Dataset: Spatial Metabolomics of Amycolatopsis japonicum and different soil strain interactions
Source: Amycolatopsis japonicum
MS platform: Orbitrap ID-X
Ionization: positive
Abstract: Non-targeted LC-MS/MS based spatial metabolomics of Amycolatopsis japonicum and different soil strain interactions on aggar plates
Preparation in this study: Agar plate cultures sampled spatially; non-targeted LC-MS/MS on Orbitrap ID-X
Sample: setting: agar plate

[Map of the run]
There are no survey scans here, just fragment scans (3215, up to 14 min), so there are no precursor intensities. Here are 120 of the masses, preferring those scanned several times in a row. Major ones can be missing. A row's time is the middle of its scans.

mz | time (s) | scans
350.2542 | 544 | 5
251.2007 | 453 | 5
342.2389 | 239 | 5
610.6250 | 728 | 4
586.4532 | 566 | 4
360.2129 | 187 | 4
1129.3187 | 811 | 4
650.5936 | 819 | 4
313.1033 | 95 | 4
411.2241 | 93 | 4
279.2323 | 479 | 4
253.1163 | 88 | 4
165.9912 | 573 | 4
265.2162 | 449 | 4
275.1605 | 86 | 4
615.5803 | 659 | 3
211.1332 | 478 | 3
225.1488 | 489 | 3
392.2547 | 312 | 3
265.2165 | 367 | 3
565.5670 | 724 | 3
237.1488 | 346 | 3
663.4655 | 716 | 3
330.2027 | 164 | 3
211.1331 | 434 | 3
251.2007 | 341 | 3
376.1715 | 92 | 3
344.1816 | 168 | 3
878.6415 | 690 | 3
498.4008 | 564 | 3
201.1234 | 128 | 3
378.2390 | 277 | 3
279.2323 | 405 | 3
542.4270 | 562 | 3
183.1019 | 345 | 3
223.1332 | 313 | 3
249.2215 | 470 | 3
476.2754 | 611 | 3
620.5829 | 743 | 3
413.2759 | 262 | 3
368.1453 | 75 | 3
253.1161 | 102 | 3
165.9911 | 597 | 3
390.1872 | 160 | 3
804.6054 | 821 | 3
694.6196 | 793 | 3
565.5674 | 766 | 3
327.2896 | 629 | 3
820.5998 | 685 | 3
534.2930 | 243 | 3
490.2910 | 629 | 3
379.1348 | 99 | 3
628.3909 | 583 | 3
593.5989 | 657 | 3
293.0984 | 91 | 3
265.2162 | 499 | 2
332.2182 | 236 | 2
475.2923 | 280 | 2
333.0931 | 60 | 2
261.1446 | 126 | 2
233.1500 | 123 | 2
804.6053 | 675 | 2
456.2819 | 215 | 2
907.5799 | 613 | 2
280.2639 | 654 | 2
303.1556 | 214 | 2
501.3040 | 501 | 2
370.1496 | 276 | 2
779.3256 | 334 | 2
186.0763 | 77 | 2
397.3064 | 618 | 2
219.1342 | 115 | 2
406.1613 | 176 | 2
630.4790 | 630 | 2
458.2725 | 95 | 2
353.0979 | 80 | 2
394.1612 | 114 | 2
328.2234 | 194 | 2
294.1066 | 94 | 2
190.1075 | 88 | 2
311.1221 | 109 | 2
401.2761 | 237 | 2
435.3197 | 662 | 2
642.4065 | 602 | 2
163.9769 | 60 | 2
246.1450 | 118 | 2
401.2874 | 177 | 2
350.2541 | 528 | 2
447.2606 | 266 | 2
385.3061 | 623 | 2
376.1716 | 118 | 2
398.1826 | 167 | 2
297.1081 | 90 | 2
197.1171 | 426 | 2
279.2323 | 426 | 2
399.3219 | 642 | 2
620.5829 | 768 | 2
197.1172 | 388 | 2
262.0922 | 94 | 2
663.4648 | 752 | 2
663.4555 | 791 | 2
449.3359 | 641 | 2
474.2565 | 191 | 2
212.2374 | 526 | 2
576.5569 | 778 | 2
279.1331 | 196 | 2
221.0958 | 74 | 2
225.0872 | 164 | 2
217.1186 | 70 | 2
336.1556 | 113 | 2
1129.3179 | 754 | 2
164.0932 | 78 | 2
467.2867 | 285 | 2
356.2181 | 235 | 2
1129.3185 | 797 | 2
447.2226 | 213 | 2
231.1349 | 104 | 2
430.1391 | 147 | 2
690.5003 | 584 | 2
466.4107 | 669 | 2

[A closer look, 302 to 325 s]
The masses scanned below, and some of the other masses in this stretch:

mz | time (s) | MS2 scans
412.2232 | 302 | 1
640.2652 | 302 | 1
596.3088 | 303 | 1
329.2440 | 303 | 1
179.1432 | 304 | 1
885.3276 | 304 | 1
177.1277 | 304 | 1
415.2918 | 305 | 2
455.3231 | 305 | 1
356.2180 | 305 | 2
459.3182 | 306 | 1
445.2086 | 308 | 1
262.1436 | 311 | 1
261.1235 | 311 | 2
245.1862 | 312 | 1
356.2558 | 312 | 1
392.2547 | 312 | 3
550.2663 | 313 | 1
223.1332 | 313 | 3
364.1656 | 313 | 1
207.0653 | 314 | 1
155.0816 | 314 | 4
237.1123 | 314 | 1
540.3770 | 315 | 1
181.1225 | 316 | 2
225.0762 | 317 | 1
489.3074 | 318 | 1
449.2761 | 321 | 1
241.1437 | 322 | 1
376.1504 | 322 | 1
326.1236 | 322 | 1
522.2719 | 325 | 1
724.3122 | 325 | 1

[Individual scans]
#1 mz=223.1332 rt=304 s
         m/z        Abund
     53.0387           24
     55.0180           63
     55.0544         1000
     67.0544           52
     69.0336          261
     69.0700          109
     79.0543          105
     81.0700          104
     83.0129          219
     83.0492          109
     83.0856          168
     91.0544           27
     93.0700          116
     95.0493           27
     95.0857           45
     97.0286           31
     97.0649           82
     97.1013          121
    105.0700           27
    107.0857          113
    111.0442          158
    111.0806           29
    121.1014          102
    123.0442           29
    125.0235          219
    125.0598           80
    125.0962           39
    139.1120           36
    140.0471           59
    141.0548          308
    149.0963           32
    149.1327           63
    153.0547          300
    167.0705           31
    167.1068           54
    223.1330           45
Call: The ion is C13H19O3+.
Peaks: 223.1330 = C13H19O3+ precursor | 167.1068 = C10H15O2+ | 153.0547 = C8H9O3+ | 149.1327 = C11H17+ | 141.0548 = C7H9O3+ | 125.0598 = C7H9O2+ | 125.0235 = C6H5O3+ | 121.1014 = C9H13+ | 111.0442 = C6H7O2+ | 107.0857 = C8H11+ | 97.1013 = C7H13+ | 97.0649 = C6H9O+ | 95.0857 = C7H11+ | 93.0700 = C7H9+ | 83.0856 = C6H11+ | 83.0492 = C5H7O+ | 83.0129 = C4H3O2+ | 81.0700 = C6H9+ | 79.0543 = C6H7+ | 69.0700 = C5H9+ | 69.0336 = C4H5O+ | 67.0544 = C5H7+ | 55.0544 = C4H7+ | 55.0180 = C3H3O+

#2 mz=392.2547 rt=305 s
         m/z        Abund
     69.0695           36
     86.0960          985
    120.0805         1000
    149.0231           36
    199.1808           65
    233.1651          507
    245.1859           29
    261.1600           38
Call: Tentatively Phe-Leu-Ile, CCC(C)C(NC(=O)C(CC(C)C)NC(=O)C(N)Cc1ccccc1)C(=O)O or a related isomer (C21H33N3O4, [M+H]+).
Peaks: 233.1651 = C14H21N2O+ | 199.1808 = C11H23N2O+ | 120.0805 = C8H10N+ | 86.0960 = C5H12N+

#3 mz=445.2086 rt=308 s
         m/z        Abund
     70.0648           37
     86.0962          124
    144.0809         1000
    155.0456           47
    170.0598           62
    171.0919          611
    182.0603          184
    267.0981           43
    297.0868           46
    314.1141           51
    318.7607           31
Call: C22H29N4O6+; most likely C22H28N4O6 as [M+H]+. No structure assigned. Class: Carboxylic acids and derivatives.
Peaks: 314.1141 = C16H16N3O4+ | 297.0868 = C16H13N2O4+ | 267.0981 = C12H15N2O5+ | 182.0603 = C12H8NO+ | 171.0919 = C11H11N2+ | 170.0598 = C11H8NO+ | 155.0456 = C6H7N2O3+ | 144.0809 = C10H10N+ | 86.0962 = C5H12N+

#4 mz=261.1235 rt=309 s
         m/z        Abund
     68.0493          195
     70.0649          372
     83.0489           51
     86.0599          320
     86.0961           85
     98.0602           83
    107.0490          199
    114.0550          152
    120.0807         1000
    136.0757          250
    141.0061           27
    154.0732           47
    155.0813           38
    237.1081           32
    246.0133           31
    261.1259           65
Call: The ion is C14H17N2O3+.
Peaks: 261.1259 = C14H17N2O3+ precursor | 136.0757 = C8H10NO+ | 120.0807 = C8H10N+ | 114.0550 = C5H8NO2+ | 107.0490 = C7H7O+ | 98.0602 = C5H8NO+ | 86.0961 = C5H12N+ | 86.0599 = C4H8NO+ | 83.0489 = C5H7O+ | 70.0649 = C4H8N+ | 68.0493 = C4H6N+

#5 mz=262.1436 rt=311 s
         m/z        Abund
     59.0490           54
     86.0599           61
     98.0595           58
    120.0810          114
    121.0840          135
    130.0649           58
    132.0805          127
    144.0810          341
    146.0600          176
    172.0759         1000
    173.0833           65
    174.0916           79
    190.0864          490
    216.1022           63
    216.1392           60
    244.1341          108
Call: C15H20NO3+; most likely C15H19NO3 as [M+H]+. No structure assigned.
Peaks: 216.1022 = C13H14NO2+ | 190.0864 = C11H12NO2+ | 174.0916 = C11H12NO+ | 172.0759 = C11H10NO+ | 146.0600 = C9H8NO+ | 144.0810 = C10H10N+ | 132.0805 = C9H10N+ | 130.0649 = C9H8N+ | 120.0810 = C8H10N+ | 98.0595 = C5H8NO+ | 86.0599 = C4H8NO+ | 59.0490 = C3H7O+

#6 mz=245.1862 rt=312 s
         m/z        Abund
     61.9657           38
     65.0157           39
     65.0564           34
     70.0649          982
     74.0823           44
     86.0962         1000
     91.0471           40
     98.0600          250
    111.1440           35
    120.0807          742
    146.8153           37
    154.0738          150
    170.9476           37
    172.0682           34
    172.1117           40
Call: C12H25N2O3+; most likely C12H24N2O3 as [M+H]+. No structure assigned.
Possible structures for C12H24N2O3 [M+H]+ (probability): Isoleucylisoleucine, CCC(C)C(N)C(=O)NC(C(=O)O)C(C)CC 0.08 | H-Leu-Ile-OH, CCC(C)C(NC(=O)C(N)CC(C)C)C(=O)O 0.06 | Leucylleucine, CC(C)CC(N)C(=O)NC(CC(C)C)C(=O)O 0.05 | H-Ile-Leu-OH, CCC(C)C(N)C(=O)NC(CC(C)C)C(=O)O 0.04 | other 0.77
Peaks: 120.0807 = C8H10N+ | 98.0600 = C5H8NO+ | 86.0962 = C5H12N+ | 70.0649 = C4H8N+

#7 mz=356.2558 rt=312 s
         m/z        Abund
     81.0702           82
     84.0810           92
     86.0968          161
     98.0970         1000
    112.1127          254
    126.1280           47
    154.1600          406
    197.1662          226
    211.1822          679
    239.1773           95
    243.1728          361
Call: C18H34N3O4+; most likely C18H33N3O4 as [M+H]+. No structure assigned.
Peaks: 243.1728 = C15H21N3+• | 126.1280 = C8H16N+ | 112.1127 = C7H14N+ | 98.0970 = C6H12N+ | 86.0968 = C5H12N+ | 84.0810 = C5H10N+ | 81.0702 = C6H9+

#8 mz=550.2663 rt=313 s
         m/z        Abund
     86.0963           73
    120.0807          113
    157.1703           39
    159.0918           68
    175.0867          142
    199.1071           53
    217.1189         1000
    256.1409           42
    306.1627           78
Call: C29H36N5O6+; most likely C29H35N5O6 as [M+H]+. No structure assigned.
Possible structures for C29H35N5O6 [M+H]+ (probability): CC(O)C(NC(=O)C1CCCN1C(=O)C(Cc1c[nH]c2ccccc12)NC(=O)C(N)Cc1ccccc1)C(=O)O (in silico) 0.21 | other 0.79
Peaks: 256.1409 = C10H18N5O3+ | 217.1189 = C9H17N2O4+ | 199.1071 = C9H15N2O3+ | 175.0867 = C10H11N2O+ | 159.0918 = C10H11N2+ | 120.0807 = C8H10N+ | 86.0963 = C5H12N+

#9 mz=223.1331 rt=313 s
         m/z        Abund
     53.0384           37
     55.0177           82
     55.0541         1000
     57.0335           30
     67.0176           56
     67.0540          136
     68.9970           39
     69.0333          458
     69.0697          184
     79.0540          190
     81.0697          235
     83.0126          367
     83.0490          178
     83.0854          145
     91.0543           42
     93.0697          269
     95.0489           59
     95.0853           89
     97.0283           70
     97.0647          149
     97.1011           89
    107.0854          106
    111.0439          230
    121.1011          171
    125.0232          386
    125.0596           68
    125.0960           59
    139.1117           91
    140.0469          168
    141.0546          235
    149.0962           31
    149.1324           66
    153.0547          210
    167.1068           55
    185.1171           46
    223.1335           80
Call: The ion is C13H19O3+.
Peaks: 223.1335 = C13H19O3+ precursor | 185.1171 = C10H17O3+ | 167.1068 = C10H15O2+ | 153.0547 = C8H9O3+ | 149.1324 = C11H17+ | 141.0546 = C7H9O3+ | 140.0469 = C7H8O3+• | 139.1117 = C9H15O+ | 125.0960 = C8H13O+ | 125.0596 = C7H9O2+ | 125.0232 = C6H5O3+ | 121.1011 = C9H13+ | 111.0439 = C6H7O2+ | 107.0854 = C8H11+ | 97.1011 = C7H13+ | 97.0647 = C6H9O+ | 97.0283 = C5H5O2+ | 95.0853 = C7H11+ | 95.0489 = C6H7O+ | 93.0697 = C7H9+ | 91.0543 = C7H7+ | 83.0854 = C6H11+ | 83.0490 = C5H7O+ | 83.0126 = C4H3O2+ | 81.0697 = C6H9+ | 79.0540 = C6H7+ | 69.0697 = C5H9+ | 69.0333 = C4H5O+ | 67.0540 = C5H7+ | 67.0176 = C4H3O+ | 55.0541 = C4H7+ | 55.0177 = C3H3O+

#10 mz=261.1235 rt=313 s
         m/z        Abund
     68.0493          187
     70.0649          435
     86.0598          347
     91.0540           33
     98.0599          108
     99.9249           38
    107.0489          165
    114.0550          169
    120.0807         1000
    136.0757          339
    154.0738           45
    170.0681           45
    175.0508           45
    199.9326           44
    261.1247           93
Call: C14H17N2O3+; most likely C14H16N2O3 as [M+H]+. No structure assigned.
Peaks: 261.1247 = C14H17N2O3+ precursor | 175.0508 = C9H7N2O2+ | 136.0757 = C8H10NO+ | 120.0807 = C8H10N+ | 114.0550 = C5H8NO2+ | 107.0489 = C7H7O+ | 98.0599 = C5H8NO+ | 86.0598 = C4H8NO+ | 70.0649 = C4H8N+ | 68.0493 = C4H6N+

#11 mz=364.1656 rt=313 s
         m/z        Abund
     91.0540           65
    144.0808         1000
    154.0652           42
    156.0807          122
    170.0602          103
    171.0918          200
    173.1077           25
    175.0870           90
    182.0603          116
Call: C21H22N3O3+; most likely C21H21N3O3 as [M+H]+. No structure assigned.
Possible structures for C21H21N3O3 [M+H]+ (probability): O=C(O)C(Cc1ccccc1)NC(=O)C1Cc2c([nH]c3ccccc23)CN1 (in silico) 0.15 | O=C(O)C(Cc1ccccc1)NC(=O)N1CCc2c([nH]c3ccccc23)C1 0.04 | other 0.81
Peaks: 182.0603 = C12H8NO+ | 175.0870 = C10H11N2O+ | 171.0918 = C11H11N2+ | 170.0602 = C11H8NO+ | 156.0807 = C11H10N+ | 154.0652 = C11H8N+ | 144.0808 = C10H10N+ | 91.0540 = C7H7+

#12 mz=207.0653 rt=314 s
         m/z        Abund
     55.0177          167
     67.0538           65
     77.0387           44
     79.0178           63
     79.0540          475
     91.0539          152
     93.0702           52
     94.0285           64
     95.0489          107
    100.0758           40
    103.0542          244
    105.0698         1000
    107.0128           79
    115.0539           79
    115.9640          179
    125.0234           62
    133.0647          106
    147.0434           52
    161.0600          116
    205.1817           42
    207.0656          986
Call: The ion is C11H11O4+.
Peaks: 207.0656 = C11H11O4+ precursor | 161.0600 = C10H9O2+ | 147.0434 = C9H7O2+ | 133.0647 = C9H9O+ | 125.0234 = C6H5O3+ | 115.0539 = C9H7+ | 105.0698 = C8H9+ | 103.0542 = C8H7+ | 95.0489 = C6H7O+ | 93.0702 = C7H9+ | 91.0539 = C7H7+ | 79.0540 = C6H7+ | 79.0178 = C5H3O+ | 77.0387 = C6H5+ | 67.0538 = C5H7+ | 55.0177 = C3H3O+

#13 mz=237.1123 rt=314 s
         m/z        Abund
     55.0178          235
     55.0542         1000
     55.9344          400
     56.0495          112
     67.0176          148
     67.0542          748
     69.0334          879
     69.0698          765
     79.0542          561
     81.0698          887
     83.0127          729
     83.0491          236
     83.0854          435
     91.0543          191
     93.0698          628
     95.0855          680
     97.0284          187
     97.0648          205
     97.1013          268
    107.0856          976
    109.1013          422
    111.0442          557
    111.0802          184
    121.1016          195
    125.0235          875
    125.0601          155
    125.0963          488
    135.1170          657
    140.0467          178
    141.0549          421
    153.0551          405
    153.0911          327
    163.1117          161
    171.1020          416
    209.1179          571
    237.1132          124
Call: The ion is C13H17O4+.
Peaks: 237.1132 = C13H17O4+ precursor | 209.1179 = C12H17O3+ | 171.1020 = C9H15O3+ | 163.1117 = C11H15O+ | 153.0911 = C9H13O2+ | 153.0551 = C8H9O3+ | 141.0549 = C7H9O3+ | 140.0467 = C7H8O3+• | 135.1170 = C10H15+ | 125.0963 = C8H13O+ | 125.0601 = C7H9O2+ | 125.0235 = C6H5O3+ | 121.1016 = C9H13+ | 111.0802 = C7H11O+ | 111.0442 = C6H7O2+ | 109.1013 = C8H13+ | 107.0856 = C8H11+ | 97.1013 = C7H13+ | 97.0648 = C6H9O+ | 97.0284 = C5H5O2+ | 95.0855 = C7H11+ | 93.0698 = C7H9+ | 91.0543 = C7H7+ | 83.0854 = C6H11+ | 83.0491 = C5H7O+ | 83.0127 = C4H3O2+ | 81.0698 = C6H9+ | 79.0542 = C6H7+ | 69.0698 = C5H9+ | 69.0334 = C4H5O+ | 67.0542 = C5H7+ | 67.0176 = C4H3O+ | 55.0542 = C4H7+ | 55.0178 = C3H3O+

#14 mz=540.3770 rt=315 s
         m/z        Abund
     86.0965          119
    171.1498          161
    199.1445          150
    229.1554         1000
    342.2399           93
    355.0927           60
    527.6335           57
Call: C27H50N5O6+; most likely C27H49N5O6 as [M+H]+. No structure assigned.
Peaks: 229.1554 = C11H21N2O3+ | 199.1445 = C10H19N2O2+ | 171.1498 = C9H19N2O+ | 86.0965 = C5H12N+

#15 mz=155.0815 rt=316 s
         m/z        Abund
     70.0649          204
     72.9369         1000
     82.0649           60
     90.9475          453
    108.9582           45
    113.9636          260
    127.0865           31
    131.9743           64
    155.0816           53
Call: Tentative composition C7H11N2O2+. Some main peaks are unassigned, so the spectrum may be mixed.

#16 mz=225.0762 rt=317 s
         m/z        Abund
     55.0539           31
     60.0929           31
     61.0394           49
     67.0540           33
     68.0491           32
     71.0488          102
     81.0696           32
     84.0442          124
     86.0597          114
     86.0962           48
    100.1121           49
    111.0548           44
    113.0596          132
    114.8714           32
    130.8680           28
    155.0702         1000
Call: Tentative composition C11H13O5+. This ion alone may not settle the call.
Peaks: 155.0702 = C8H11O3+ | 113.0596 = C6H9O2+ | 71.0488 = C4H7O+

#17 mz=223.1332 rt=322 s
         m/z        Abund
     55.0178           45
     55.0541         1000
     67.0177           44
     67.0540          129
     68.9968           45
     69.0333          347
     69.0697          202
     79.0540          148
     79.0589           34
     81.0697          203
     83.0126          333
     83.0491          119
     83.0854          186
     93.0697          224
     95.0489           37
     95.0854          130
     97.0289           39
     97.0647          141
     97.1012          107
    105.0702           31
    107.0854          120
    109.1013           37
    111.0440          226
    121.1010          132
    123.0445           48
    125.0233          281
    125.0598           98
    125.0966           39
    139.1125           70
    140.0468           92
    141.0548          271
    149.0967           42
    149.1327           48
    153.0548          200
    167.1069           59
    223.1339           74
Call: The ion is C13H19O3+.
Peaks: 223.1339 = C13H19O3+ precursor | 167.1069 = C10H15O2+ | 153.0548 = C8H9O3+ | 149.1327 = C11H17+ | 149.0967 = C10H13O+ | 141.0548 = C7H9O3+ | 139.1125 = C9H15O+ | 125.0598 = C7H9O2+ | 125.0233 = C6H5O3+ | 123.0445 = C7H7O2+ | 121.1010 = C9H13+ | 111.0440 = C6H7O2+ | 107.0854 = C8H11+ | 97.1012 = C7H13+ | 97.0647 = C6H9O+ | 95.0854 = C7H11+ | 93.0697 = C7H9+ | 83.0854 = C6H11+ | 83.0491 = C5H7O+ | 83.0126 = C4H3O2+ | 81.0697 = C6H9+ | 79.0540 = C6H7+ | 69.0697 = C5H9+ | 69.0333 = C4H5O+ | 68.9968 = C3HO2+ | 67.0540 = C5H7+ | 67.0177 = C4H3O+ | 55.0541 = C4H7+ | 55.0178 = C3H3O+

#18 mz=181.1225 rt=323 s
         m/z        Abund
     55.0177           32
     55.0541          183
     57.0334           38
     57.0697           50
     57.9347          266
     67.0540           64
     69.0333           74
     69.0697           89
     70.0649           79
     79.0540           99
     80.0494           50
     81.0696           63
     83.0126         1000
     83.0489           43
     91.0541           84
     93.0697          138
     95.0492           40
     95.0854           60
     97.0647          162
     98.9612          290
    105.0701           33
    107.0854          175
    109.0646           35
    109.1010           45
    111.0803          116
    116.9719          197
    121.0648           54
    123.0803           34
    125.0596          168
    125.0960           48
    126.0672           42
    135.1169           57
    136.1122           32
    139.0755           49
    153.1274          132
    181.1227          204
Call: The ion is C11H17O2+.
Peaks: 181.1227 = C11H17O2+ precursor | 153.1274 = C10H17O+ | 139.0755 = C8H11O2+ | 135.1169 = C10H15+ | 125.0960 = C8H13O+ | 125.0596 = C7H9O2+ | 121.0648 = C8H9O+ | 111.0803 = C7H11O+ | 109.1010 = C8H13+ | 107.0854 = C8H11+ | 97.0647 = C6H9O+ | 95.0854 = C7H11+ | 93.0697 = C7H9+ | 91.0541 = C7H7+ | 83.0489 = C5H7O+ | 83.0126 = C4H3O2+ | 81.0696 = C6H9+ | 79.0540 = C6H7+ | 69.0697 = C5H9+ | 69.0333 = C4H5O+ | 67.0540 = C5H7+ | 57.0697 = C4H9+ | 55.0541 = C4H7+

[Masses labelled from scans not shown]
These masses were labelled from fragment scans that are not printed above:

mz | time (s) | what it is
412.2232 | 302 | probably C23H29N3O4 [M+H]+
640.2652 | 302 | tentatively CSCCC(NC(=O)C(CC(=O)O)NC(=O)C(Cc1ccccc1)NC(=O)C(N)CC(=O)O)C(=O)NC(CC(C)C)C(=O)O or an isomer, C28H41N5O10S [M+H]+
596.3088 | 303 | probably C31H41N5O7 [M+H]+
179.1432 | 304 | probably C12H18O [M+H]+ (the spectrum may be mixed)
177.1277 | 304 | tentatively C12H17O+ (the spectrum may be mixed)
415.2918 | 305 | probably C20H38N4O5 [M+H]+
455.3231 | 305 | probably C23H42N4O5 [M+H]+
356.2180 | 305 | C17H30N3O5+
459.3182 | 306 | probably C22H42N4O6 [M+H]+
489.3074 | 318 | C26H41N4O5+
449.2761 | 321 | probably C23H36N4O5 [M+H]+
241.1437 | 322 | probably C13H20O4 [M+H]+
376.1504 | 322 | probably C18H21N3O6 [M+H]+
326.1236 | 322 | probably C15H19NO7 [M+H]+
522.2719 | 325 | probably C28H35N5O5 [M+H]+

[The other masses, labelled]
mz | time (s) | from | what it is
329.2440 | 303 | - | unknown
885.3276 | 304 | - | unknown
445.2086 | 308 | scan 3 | probably C22H28N4O6 [M+H]+
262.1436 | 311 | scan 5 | probably C15H19NO3 [M+H]+
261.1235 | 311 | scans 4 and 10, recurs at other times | probably C14H16N2O3 [M+H]+ (perhaps background, or a peak's tail)
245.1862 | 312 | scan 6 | probably C12H24N2O3 [M+H]+
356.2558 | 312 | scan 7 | probably C18H33N3O4 [M+H]+
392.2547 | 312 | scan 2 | tentatively Phe-Leu-Ile or an isomer, C21H33N3O4 [M+H]+
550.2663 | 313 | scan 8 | probably C29H35N5O6 [M+H]+
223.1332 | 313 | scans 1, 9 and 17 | C13H19O3+
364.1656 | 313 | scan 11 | probably C21H21N3O3 [M+H]+
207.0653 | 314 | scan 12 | C11H11O4+
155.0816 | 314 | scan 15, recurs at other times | tentatively C7H11N2O2+ (the spectrum may be mixed) (perhaps background, or a peak's tail)
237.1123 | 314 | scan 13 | C13H17O4+
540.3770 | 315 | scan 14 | probably C27H49N5O6 [M+H]+
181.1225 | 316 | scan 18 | C11H17O2+
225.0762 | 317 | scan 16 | tentatively C11H13O5+
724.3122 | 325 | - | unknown